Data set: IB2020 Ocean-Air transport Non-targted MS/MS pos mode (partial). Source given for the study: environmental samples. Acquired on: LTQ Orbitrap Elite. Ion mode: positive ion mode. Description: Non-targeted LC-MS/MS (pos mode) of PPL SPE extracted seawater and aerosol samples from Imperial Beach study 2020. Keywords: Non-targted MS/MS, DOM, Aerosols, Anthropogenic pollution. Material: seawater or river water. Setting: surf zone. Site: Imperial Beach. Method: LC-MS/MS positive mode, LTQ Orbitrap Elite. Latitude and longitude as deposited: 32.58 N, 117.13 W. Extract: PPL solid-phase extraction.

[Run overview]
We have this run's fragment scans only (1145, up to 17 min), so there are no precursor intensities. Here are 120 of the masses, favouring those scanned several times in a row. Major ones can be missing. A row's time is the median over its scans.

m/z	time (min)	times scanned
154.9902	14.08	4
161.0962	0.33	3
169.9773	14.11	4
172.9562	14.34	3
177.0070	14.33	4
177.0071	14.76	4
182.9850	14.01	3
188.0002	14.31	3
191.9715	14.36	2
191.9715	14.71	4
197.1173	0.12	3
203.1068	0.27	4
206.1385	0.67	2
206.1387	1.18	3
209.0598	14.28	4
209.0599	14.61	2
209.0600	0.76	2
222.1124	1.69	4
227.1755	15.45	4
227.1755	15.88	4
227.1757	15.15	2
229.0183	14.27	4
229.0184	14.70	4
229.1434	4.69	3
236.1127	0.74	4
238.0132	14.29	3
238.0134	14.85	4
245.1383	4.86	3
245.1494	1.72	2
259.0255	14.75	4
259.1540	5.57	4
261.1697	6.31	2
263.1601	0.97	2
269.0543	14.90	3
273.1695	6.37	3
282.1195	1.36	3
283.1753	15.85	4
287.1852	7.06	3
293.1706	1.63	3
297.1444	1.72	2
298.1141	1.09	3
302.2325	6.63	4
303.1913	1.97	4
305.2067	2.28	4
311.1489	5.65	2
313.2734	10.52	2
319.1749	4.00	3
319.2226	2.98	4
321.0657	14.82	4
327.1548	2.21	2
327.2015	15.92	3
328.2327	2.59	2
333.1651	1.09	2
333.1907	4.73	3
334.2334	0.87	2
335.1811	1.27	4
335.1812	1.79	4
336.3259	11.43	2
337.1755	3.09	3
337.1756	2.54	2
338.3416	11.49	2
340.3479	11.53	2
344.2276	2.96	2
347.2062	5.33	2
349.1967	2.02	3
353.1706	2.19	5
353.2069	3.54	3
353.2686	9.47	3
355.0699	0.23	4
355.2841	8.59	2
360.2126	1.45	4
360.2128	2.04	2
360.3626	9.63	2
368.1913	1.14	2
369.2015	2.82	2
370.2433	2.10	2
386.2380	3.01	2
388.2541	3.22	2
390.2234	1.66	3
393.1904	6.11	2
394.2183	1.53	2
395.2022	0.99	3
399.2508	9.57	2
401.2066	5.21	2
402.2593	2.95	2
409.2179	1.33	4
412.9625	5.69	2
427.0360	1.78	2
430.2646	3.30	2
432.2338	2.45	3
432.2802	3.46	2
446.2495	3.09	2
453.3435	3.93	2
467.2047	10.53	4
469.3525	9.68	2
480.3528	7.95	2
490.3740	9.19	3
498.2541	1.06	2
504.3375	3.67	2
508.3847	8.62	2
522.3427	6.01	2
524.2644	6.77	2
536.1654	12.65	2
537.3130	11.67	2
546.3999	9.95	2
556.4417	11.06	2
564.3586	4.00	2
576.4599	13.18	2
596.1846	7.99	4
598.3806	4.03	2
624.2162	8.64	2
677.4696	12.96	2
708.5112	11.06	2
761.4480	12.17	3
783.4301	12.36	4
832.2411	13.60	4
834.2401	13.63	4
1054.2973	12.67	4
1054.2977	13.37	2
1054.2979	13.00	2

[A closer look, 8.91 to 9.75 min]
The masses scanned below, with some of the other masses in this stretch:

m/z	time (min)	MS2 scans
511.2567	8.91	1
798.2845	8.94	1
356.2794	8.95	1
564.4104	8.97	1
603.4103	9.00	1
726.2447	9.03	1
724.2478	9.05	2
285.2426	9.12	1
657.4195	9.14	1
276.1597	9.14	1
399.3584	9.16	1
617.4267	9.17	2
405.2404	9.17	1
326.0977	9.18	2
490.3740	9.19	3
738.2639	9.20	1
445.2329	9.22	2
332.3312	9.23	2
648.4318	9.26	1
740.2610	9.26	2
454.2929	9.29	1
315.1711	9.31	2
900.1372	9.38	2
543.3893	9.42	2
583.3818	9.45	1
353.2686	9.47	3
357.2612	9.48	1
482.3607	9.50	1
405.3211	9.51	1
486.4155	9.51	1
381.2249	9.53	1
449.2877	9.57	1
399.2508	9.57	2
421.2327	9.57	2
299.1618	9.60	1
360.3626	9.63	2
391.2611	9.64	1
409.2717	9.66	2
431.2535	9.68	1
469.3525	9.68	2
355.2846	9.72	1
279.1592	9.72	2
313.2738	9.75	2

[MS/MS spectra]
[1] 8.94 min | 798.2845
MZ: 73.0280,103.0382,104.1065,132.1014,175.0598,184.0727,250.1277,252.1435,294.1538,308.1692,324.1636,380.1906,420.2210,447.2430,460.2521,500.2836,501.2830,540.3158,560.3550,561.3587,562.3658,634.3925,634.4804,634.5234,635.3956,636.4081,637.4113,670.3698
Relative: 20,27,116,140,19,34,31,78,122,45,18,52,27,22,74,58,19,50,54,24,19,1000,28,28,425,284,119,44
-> By mass alone: 132.1014 C6H14NO2+, 104.1065 C5H14NO+. No confident formula. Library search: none.

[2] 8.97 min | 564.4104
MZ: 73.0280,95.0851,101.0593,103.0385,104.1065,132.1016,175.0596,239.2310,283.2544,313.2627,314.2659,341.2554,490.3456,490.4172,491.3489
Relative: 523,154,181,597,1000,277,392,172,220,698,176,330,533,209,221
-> By mass alone: 132.1016 C6H14NO2+, 104.1065 C5H14NO+, 103.0385 C4H7O3+, 101.0593 C5H9O2+, 95.0851 C7H11+, 73.0280 C3H5O2+. Possible markers: 104.1065 (choline). No confident formula. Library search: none.

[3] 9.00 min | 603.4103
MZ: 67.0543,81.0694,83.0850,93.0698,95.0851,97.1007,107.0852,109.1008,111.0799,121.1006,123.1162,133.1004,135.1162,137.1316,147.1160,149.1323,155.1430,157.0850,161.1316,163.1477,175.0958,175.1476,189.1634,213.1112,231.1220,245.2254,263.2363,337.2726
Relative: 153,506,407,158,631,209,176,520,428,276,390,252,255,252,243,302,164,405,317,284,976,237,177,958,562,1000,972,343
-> Ranked ion formulas (unconfirmed): C32H59O10+ 0.84. The first would be C32H58O10 as [M+H]+. If C32H59O10+: peaks explained: 337.2726 C21H37O3+, 263.2363 C18H31O+, 245.2254 C18H29+, 231.1220 C11H19O5+, 213.1112 C11H17O4+, 189.1634 C14H21+, 175.1476 C13H19+, 175.0958 C8H15O4+, 163.1477 C12H19+, 161.1316 C12H17+, 157.0850 C8H13O3+, 155.1430 C10H19O+, 149.1323 C11H17+, 147.1160 C11H15+, 137.1316 C10H17+, 135.1162 C10H15+, 133.1004 C10H13+, 123.1162 C9H15+, 121.1006 C9H13+, 111.0799 C7H11O+, 109.1008 C8H13+, 107.0852 C8H11+, 97.1007 C7H13+, 95.0851 C7H11+, 93.0698 C7H9+, 83.0850 C6H11+, 81.0694 C6H9+, 67.0543 C5H7+. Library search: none.

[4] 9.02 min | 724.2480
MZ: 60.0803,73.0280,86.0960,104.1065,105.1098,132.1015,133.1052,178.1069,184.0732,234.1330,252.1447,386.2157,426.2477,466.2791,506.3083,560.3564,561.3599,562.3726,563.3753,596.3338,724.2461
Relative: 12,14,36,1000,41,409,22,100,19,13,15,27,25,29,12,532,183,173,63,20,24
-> By mass alone: 132.1015 C6H14NO2+, 104.1065 C5H14NO+. Possible markers: 104.1065 (choline). No confident formula. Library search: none.

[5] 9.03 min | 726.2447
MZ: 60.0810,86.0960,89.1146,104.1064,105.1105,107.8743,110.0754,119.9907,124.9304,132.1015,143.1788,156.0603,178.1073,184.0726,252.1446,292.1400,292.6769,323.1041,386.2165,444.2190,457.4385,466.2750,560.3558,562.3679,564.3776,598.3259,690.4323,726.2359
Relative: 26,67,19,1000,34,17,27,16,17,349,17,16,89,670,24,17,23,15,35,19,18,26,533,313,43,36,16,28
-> By mass alone: 132.1015 C6H14NO2+, 104.1064 C5H14NO+, 86.0960 C5H12N+. Possible markers: 104.1064 (choline). No confident formula. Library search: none.

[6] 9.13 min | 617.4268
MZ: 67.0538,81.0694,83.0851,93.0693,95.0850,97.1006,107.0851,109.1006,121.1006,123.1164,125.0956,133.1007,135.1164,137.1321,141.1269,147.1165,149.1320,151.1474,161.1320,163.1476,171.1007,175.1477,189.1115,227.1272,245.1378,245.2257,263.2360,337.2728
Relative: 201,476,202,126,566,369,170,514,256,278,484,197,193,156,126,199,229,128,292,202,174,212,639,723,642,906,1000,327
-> By mass alone: 171.1007 C9H15O3+, 163.1476 C12H19+, 161.1320 C12H17+, 151.1474 C11H19+, 149.1320 C11H17+, 147.1165 C11H15+, 141.1269 C9H17O+, 137.1321 C10H17+, 135.1164 C10H15+, 133.1007 C10H13+, 125.0956 C8H13O+, 123.1164 C9H15+, 121.1006 C9H13+, 109.1006 C8H13+, 107.0851 C8H11+, 97.1006 C7H13+, 95.0850 C7H11+, 93.0693 C7H9+, 83.0851 C6H11+, 81.0694 C6H9+, 67.0538 C5H7+. Ranked ion formulas (unconfirmed): C33H61O10+ 0.47. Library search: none.

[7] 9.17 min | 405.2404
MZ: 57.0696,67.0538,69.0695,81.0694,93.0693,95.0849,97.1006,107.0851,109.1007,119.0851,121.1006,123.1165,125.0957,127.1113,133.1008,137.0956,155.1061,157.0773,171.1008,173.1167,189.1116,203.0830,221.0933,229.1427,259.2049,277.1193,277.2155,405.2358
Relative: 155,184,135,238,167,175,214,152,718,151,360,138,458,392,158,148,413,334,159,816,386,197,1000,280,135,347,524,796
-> By mass alone: 173.1167 C9H17O3+, 171.1008 C9H15O3+, 155.1061 C9H15O2+, 137.0956 C9H13O+, 133.1008 C10H13+, 127.1113 C8H15O+, 125.0957 C8H13O+, 123.1165 C9H15+, 121.1006 C9H13+, 119.0851 C9H11+, 109.1007 C8H13+, 107.0851 C8H11+, 97.1006 C7H13+, 95.0849 C7H11+, 93.0693 C7H9+, 81.0694 C6H9+, 69.0695 C5H9+, 67.0538 C5H7+, 57.0696 C4H9+. Ranked ion formulas (unconfirmed): C20H38O6P+ 0.14. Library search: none.

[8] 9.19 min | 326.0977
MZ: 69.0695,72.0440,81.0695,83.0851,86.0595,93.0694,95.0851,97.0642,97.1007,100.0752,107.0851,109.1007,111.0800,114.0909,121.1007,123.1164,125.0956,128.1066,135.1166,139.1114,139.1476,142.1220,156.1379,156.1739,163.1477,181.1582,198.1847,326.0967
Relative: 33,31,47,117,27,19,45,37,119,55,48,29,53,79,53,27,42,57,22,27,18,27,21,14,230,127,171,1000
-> By mass alone: 156.1379 C9H18NO+, 142.1220 C8H16NO+, 139.1114 C9H15O+, 135.1166 C10H15+, 128.1066 C7H14NO+, 125.0956 C8H13O+, 123.1164 C9H15+, 121.1007 C9H13+, 114.0909 C6H12NO+, 111.0800 C7H11O+, 109.1007 C8H13+, 107.0851 C8H11+, 100.0752 C5H10NO+, 97.1007 C7H13+, 97.0642 C6H9O+, 95.0851 C7H11+, 93.0694 C7H9+, 86.0595 C4H8NO+, 83.0851 C6H11+, 81.0695 C6H9+, 72.0440 C3H6NO+, 69.0695 C5H9+. No confident formula. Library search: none.

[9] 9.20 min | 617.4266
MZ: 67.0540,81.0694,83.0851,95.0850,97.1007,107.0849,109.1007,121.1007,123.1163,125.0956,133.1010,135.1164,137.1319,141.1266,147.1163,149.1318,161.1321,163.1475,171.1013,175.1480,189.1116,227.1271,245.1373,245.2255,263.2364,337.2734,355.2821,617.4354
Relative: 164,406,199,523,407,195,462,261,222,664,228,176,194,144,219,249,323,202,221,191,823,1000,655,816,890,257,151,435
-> Ranked ion formulas (unconfirmed): C33H61O10+ 0.55. The first would be C33H60O10 as [M+H]+. If C33H61O10+: assigned product ions: 355.2821 C21H39O4+, 337.2734 C21H37O3+, 263.2364 C18H31O+, 245.2255 C18H29+, 245.1373 C12H21O5+, 227.1271 C12H19O4+, 189.1116 C9H17O4+, 175.1480 C13H19+, 171.1013 C9H15O3+, 163.1475 C12H19+, 161.1321 C12H17+, 149.1318 C11H17+, 147.1163 C11H15+, 141.1266 C9H17O+, 137.1319 C10H17+, 135.1164 C10H15+, 133.1010 C10H13+, 125.0956 C8H13O+, 123.1163 C9H15+, 121.1007 C9H13+, 109.1007 C8H13+, 107.0849 C8H11+, 97.1007 C7H13+, 95.0850 C7H11+, 83.0851 C6H11+, 81.0694 C6H9+, 67.0540 C5H7+. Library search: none.

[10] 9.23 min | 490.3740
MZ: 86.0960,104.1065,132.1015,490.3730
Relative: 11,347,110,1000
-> [M+H]+ of C26H51NO7; probably LDGCC 16:0, CCCCCCCCCCCCCCCC(=O)OCC(O)COC(OCC[N+](C)(C)C)C(=O)[O-] or a near isomer. Confidence 0.84.
Annotated peaks:
490.3730: precursor
132.1015: C6H14NO2+
104.1065: C5H14NO+

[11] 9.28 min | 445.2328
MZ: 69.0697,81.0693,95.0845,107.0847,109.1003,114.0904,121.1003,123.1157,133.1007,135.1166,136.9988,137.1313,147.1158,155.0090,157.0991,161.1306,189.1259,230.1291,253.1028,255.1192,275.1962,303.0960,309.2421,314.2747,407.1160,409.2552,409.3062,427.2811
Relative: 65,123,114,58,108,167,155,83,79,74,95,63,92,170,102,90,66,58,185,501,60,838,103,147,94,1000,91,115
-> Precursor loses HCl to 409.2552. By mass alone: 147.1158 C11H15+, 135.1166 C10H15+, 133.1007 C10H13+, 121.1003 C9H13+, 114.0904 C6H12NO+, 109.1003 C8H13+, 107.0847 C8H11+, 81.0693 C6H9+, 69.0697 C5H9+. No confident formula. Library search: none.

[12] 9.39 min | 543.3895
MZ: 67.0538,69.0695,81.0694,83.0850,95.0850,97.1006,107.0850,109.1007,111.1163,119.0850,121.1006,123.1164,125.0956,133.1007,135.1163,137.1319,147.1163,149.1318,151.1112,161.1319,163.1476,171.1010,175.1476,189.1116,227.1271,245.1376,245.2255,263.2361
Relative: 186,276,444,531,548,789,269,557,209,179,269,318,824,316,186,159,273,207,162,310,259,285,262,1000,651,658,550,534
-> Best ion formula, uncertain: C30H55O8+.
Annotated peaks:
263.2361: C18H31O+
245.2255: C18H29+
245.1376: C12H21O5+
227.1271: C12H19O4+
189.1116: C9H17O4+
175.1476: C13H19+
171.1010: C9H15O3+
163.1476: C12H19+
161.1319: C12H17+
151.1112: C10H15O+
149.1318: C11H17+
147.1163: C11H15+
137.1319: C10H17+
135.1163: C10H15+
133.1007: C10H13+
125.0956: C8H13O+
123.1164: C9H15+
121.1006: C9H13+
119.0850: C9H11+
111.1163: C8H15+
109.1007: C8H13+
107.0850: C8H11+
97.1006: C7H13+
95.0850: C7H11+
83.0850: C6H11+
81.0694: C6H9+
69.0695: C5H9+
67.0538: C5H7+

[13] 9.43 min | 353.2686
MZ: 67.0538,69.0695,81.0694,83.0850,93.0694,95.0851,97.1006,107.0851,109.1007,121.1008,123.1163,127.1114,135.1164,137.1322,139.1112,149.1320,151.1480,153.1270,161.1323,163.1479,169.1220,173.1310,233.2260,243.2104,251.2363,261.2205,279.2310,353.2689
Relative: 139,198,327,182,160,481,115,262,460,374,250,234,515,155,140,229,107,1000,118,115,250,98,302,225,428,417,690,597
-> A weak lead: MG 18:2;O, C21H38O5, [M+H-H2O]+. Confidence 0.54.
Annotated peaks:
353.2689: precursor
279.2310: C18H31O2+ loss of C3H6O2
261.2205: C18H29O+ loss of C3H8O3
251.2363: C17H31O+
243.2104: C18H27+
233.2260: C17H29+
173.1310: C13H17+
169.1220: C10H17O2+
163.1479: C12H19+
161.1323: C12H17+
153.1270: C10H17O+
151.1480: C11H19+
149.1320: C11H17+
139.1112: C9H15O+
137.1322: C10H17+
135.1164: C10H15+
127.1114: C8H15O+
123.1163: C9H15+
121.1008: C9H13+
109.1007: C8H13+
107.0851: C8H11+
97.1006: C7H13+
95.0851: C7H11+
93.0694: C7H9+
83.0850: C6H11+
81.0694: C6H9+
69.0695: C5H9+
67.0538: C5H7+

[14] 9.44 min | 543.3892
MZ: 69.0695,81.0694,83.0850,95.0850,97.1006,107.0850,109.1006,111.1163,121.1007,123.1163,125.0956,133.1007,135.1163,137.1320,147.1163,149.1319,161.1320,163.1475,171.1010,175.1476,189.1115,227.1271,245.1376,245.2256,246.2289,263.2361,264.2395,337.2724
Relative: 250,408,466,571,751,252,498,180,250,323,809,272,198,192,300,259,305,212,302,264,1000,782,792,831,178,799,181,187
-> Best ion formula, uncertain: C30H55O8+.
Annotated peaks:
337.2724: C21H37O3+
263.2361: C18H31O+
245.2256: C18H29+
245.1376: C12H21O5+
227.1271: C12H19O4+
189.1115: C9H17O4+
175.1476: C13H19+
171.1010: C9H15O3+
163.1475: C12H19+
161.1320: C12H17+
149.1319: C11H17+
147.1163: C11H15+
137.1320: C10H17+
135.1163: C10H15+
133.1007: C10H13+
125.0956: C8H13O+
123.1163: C9H15+
121.1007: C9H13+
111.1163: C8H15+
109.1006: C8H13+
107.0850: C8H11+
97.1006: C7H13+
95.0850: C7H11+
83.0850: C6H11+
81.0694: C6H9+
69.0695: C5H9+

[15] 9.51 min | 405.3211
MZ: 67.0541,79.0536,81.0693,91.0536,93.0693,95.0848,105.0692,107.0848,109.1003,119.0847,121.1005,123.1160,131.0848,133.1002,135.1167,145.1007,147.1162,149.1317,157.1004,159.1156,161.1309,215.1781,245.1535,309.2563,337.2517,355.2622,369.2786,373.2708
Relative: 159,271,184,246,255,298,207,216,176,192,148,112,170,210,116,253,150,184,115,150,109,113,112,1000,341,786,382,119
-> Best ion formula, uncertain: C22H45O6+. This ion alone may not settle the call. Confidence 0.71.
Annotated peaks:
215.1781: C16H23+
161.1309: C12H17+
159.1156: C12H15+
157.1004: C12H13+
149.1317: C11H17+
147.1162: C11H15+
145.1007: C11H13+
135.1167: C10H15+
133.1002: C10H13+
131.0848: C10H11+
123.1160: C9H15+
121.1005: C9H13+
119.0847: C9H11+
109.1003: C8H13+
107.0848: C8H11+
105.0692: C8H9+
95.0848: C7H11+
93.0693: C7H9+
91.0536: C7H7+
81.0693: C6H9+
79.0536: C6H7+
67.0541: C5H7+

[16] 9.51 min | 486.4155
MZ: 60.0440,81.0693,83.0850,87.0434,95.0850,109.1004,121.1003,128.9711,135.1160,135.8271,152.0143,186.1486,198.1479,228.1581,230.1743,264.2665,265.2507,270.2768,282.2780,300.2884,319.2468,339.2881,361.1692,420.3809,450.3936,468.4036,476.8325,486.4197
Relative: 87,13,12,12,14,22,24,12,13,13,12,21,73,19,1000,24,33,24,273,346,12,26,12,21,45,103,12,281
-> A weak lead: Cer 28:1;O4, C28H55NO5, [M+H]+. Confidence 0.52.
Annotated peaks:
468.4036: C28H54NO4+ loss of H2O
450.3936: C28H52NO3+ loss of 2 H2O
300.2884: C18H38NO2+
282.2780: C18H36NO+
230.1743: C12H24NO3+
198.1479: C11H20NO2+
60.0440: C2H6NO+

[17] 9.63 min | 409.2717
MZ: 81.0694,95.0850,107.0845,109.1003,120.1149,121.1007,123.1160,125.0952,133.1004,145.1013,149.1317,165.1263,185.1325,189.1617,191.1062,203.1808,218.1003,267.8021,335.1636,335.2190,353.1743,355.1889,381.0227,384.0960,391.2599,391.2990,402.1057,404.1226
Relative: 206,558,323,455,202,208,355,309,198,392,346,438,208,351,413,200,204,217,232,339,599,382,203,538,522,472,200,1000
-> Precursor loses H2O to 391.2599. By mass alone: 165.1263 C11H17O+, 149.1317 C11H17+, 133.1004 C10H13+, 125.0952 C8H13O+, 123.1160 C9H15+, 121.1007 C9H13+, 109.1003 C8H13+, 95.0850 C7H11+, 81.0694 C6H9+. No confident formula. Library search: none.

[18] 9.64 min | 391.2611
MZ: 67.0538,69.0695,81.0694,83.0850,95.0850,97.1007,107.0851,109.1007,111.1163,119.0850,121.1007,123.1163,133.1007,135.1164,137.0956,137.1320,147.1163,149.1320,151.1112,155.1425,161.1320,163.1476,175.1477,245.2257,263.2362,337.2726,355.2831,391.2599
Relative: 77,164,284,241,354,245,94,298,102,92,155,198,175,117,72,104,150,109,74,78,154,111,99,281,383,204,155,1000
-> Precursor loses HCl to 355.2831. By mass alone: 163.1476 C12H19+, 161.1320 C12H17+, 155.1425 C10H19O+, 151.1112 C10H15O+, 149.1320 C11H17+, 147.1163 C11H15+, 137.1320 C10H17+, 137.0956 C9H13O+, 135.1164 C10H15+, 133.1007 C10H13+, 123.1163 C9H15+, 121.1007 C9H13+, 119.0850 C9H11+, 111.1163 C8H15+, 109.1007 C8H13+, 107.0851 C8H11+, 97.1007 C7H13+, 95.0850 C7H11+, 83.0850 C6H11+, 81.0694 C6H9+, 69.0695 C5H9+, 67.0538 C5H7+. Ranked ion formulas (unconfirmed): C20H40O5P+ 0.20. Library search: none.

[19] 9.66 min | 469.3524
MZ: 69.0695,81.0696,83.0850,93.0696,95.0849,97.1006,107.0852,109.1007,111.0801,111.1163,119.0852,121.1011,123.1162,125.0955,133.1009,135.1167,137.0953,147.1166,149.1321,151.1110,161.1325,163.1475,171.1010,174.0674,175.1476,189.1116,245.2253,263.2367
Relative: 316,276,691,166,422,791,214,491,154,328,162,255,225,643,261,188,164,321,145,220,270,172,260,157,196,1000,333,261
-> Best ion formula, uncertain: C27H49O6+. This spectrum alone may not be enough to confirm it. Confidence 0.65.
Annotated peaks:
263.2367: C18H31O+
245.2253: C18H29+
189.1116: C9H17O4+
175.1476: C13H19+
174.0674: C11H10O2+•
171.1010: C9H15O3+
163.1475: C12H19+
161.1325: C12H17+
151.1110: C10H15O+
149.1321: C11H17+
147.1166: C11H15+
137.0953: C9H13O+
135.1167: C10H15+
133.1009: C10H13+
125.0955: C8H13O+
123.1162: C9H15+
121.1011: C9H13+
119.0852: C9H11+
111.1163: C8H15+
111.0801: C7H11O+
109.1007: C8H13+
107.0852: C8H11+
97.1006: C7H13+
95.0849: C7H11+
93.0696: C7H9+
83.0850: C6H11+
81.0696: C6H9+
69.0695: C5H9+

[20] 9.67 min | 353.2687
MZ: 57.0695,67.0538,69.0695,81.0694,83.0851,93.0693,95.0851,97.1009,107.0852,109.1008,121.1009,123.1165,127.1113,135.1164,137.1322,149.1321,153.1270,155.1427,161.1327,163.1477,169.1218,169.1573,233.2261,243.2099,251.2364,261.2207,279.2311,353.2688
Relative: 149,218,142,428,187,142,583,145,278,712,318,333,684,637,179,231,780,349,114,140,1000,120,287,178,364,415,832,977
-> A weak lead: MG 18:2;O, C21H38O5, [M+H-H2O]+. Confidence 0.54.
Annotated peaks:
353.2688: precursor
279.2311: C18H31O2+ loss of C3H6O2
261.2207: C18H29O+ loss of C3H8O3
251.2364: C17H31O+
243.2099: C18H27+
233.2261: C17H29+
169.1573: C11H21O+
169.1218: C10H17O2+
163.1477: C12H19+
161.1327: C12H17+
155.1427: C10H19O+
153.1270: C10H17O+
149.1321: C11H17+
137.1322: C10H17+
135.1164: C10H15+
127.1113: C8H15O+
123.1165: C9H15+
121.1009: C9H13+
109.1008: C8H13+
107.0852: C8H11+
97.1009: C7H13+
95.0851: C7H11+
93.0693: C7H9+
83.0851: C6H11+
81.0694: C6H9+
69.0695: C5H9+
67.0538: C5H7+
57.0695: C4H9+

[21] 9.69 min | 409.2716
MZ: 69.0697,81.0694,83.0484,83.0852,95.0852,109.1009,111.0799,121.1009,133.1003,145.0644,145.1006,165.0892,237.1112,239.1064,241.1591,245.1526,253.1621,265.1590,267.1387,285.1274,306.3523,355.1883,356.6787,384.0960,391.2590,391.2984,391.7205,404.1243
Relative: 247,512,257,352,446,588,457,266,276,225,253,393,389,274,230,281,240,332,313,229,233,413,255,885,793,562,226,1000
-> Best ion formula, uncertain: C25H38NaO3+. This ion alone may not settle the call.

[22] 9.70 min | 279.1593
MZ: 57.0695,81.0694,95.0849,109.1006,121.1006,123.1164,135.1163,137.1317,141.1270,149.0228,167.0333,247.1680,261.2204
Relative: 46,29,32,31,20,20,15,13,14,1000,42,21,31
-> Tentatively Dibutyl phthalate, CCCCOC(=O)c1ccccc1C(=O)OCCCC or a related isomer (C16H22O4, [M+H]+). Confidence 0.51. Likely class: Benzene and substituted derivatives.
Annotated peaks:
167.0333: C8H7O4+
149.0228: C8H5O3+
57.0695: C4H9+

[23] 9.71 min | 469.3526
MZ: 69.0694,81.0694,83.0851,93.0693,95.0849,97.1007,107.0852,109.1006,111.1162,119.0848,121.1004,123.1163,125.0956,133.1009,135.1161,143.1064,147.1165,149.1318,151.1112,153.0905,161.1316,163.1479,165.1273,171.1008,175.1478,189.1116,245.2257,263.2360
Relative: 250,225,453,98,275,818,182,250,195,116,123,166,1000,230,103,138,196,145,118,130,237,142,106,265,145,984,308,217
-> Best ion formula, uncertain: C27H49O6+. This spectrum alone may not be enough to confirm it. Confidence 0.62.
Annotated peaks:
263.2360: C18H31O+
245.2257: C18H29+
189.1116: C9H17O4+
175.1478: C13H19+
171.1008: C9H15O3+
165.1273: C11H17O+
163.1479: C12H19+
161.1316: C12H17+
153.0905: C9H13O2+
151.1112: C10H15O+
149.1318: C11H17+
147.1165: C11H15+
143.1064: C8H15O2+
135.1161: C10H15+
133.1009: C10H13+
125.0956: C8H13O+
123.1163: C9H15+
121.1004: C9H13+
119.0848: C9H11+
111.1162: C8H15+
109.1006: C8H13+
107.0852: C8H11+
97.1007: C7H13+
95.0849: C7H11+
93.0693: C7H9+
83.0851: C6H11+
81.0694: C6H9+
69.0694: C5H9+

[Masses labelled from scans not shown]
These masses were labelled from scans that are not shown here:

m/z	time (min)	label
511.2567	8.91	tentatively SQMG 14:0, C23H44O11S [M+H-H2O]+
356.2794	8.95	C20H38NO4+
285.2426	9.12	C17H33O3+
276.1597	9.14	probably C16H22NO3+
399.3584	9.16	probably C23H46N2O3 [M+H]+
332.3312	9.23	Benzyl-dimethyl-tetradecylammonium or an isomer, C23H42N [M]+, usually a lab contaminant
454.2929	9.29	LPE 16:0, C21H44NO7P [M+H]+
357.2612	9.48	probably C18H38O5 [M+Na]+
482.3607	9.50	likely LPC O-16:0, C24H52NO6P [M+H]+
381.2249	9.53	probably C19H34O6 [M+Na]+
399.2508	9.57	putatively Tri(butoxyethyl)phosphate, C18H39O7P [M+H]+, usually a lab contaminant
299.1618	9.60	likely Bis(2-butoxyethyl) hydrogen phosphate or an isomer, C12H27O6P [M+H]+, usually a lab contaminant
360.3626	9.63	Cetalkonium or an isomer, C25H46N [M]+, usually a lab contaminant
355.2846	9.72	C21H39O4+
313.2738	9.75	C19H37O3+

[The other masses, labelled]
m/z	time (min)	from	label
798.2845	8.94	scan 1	unknown
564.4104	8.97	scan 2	unknown
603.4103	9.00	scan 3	unknown
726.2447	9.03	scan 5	unknown
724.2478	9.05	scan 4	unknown
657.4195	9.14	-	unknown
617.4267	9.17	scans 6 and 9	unknown
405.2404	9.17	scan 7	unknown
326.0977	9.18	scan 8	unknown
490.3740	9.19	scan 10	likely LDGCC 16:0 or an isomer, C26H51NO7 [M+H]+
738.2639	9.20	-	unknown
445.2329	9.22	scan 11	unknown
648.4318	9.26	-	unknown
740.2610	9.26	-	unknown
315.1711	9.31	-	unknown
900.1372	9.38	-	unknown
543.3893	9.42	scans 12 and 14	tentatively C30H55O8+
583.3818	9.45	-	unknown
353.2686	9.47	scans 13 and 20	tentatively MG 18:2;O, C21H38O5 [M+H-H2O]+
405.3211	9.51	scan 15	tentatively C22H45O6+
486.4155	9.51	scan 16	tentatively Cer 28:1;O4, C28H55NO5 [M+H]+
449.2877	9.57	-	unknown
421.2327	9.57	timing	probably [M+Na]+ of the molecule that gives 399.2508 (putatively Tri(butoxyethyl)phosphate), usually a lab contaminant
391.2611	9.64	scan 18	unknown
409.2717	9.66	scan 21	tentatively C25H38NaO3+
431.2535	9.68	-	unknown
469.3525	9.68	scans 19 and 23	tentatively C27H49O6+
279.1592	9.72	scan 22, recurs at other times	tentatively Dibutyl phthalate or an isomer, C16H22O4 [M+H]+, usually a lab contaminant (perhaps background, or a peak's tail)

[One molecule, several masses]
- At 9.57 min, 2 masses probably come from one molecule, putatively Tri(butoxyethyl)phosphate (C18H39O7P), usually a lab contaminant: 399.2508 [M+H]+ and 421.2327 [M+Na]+.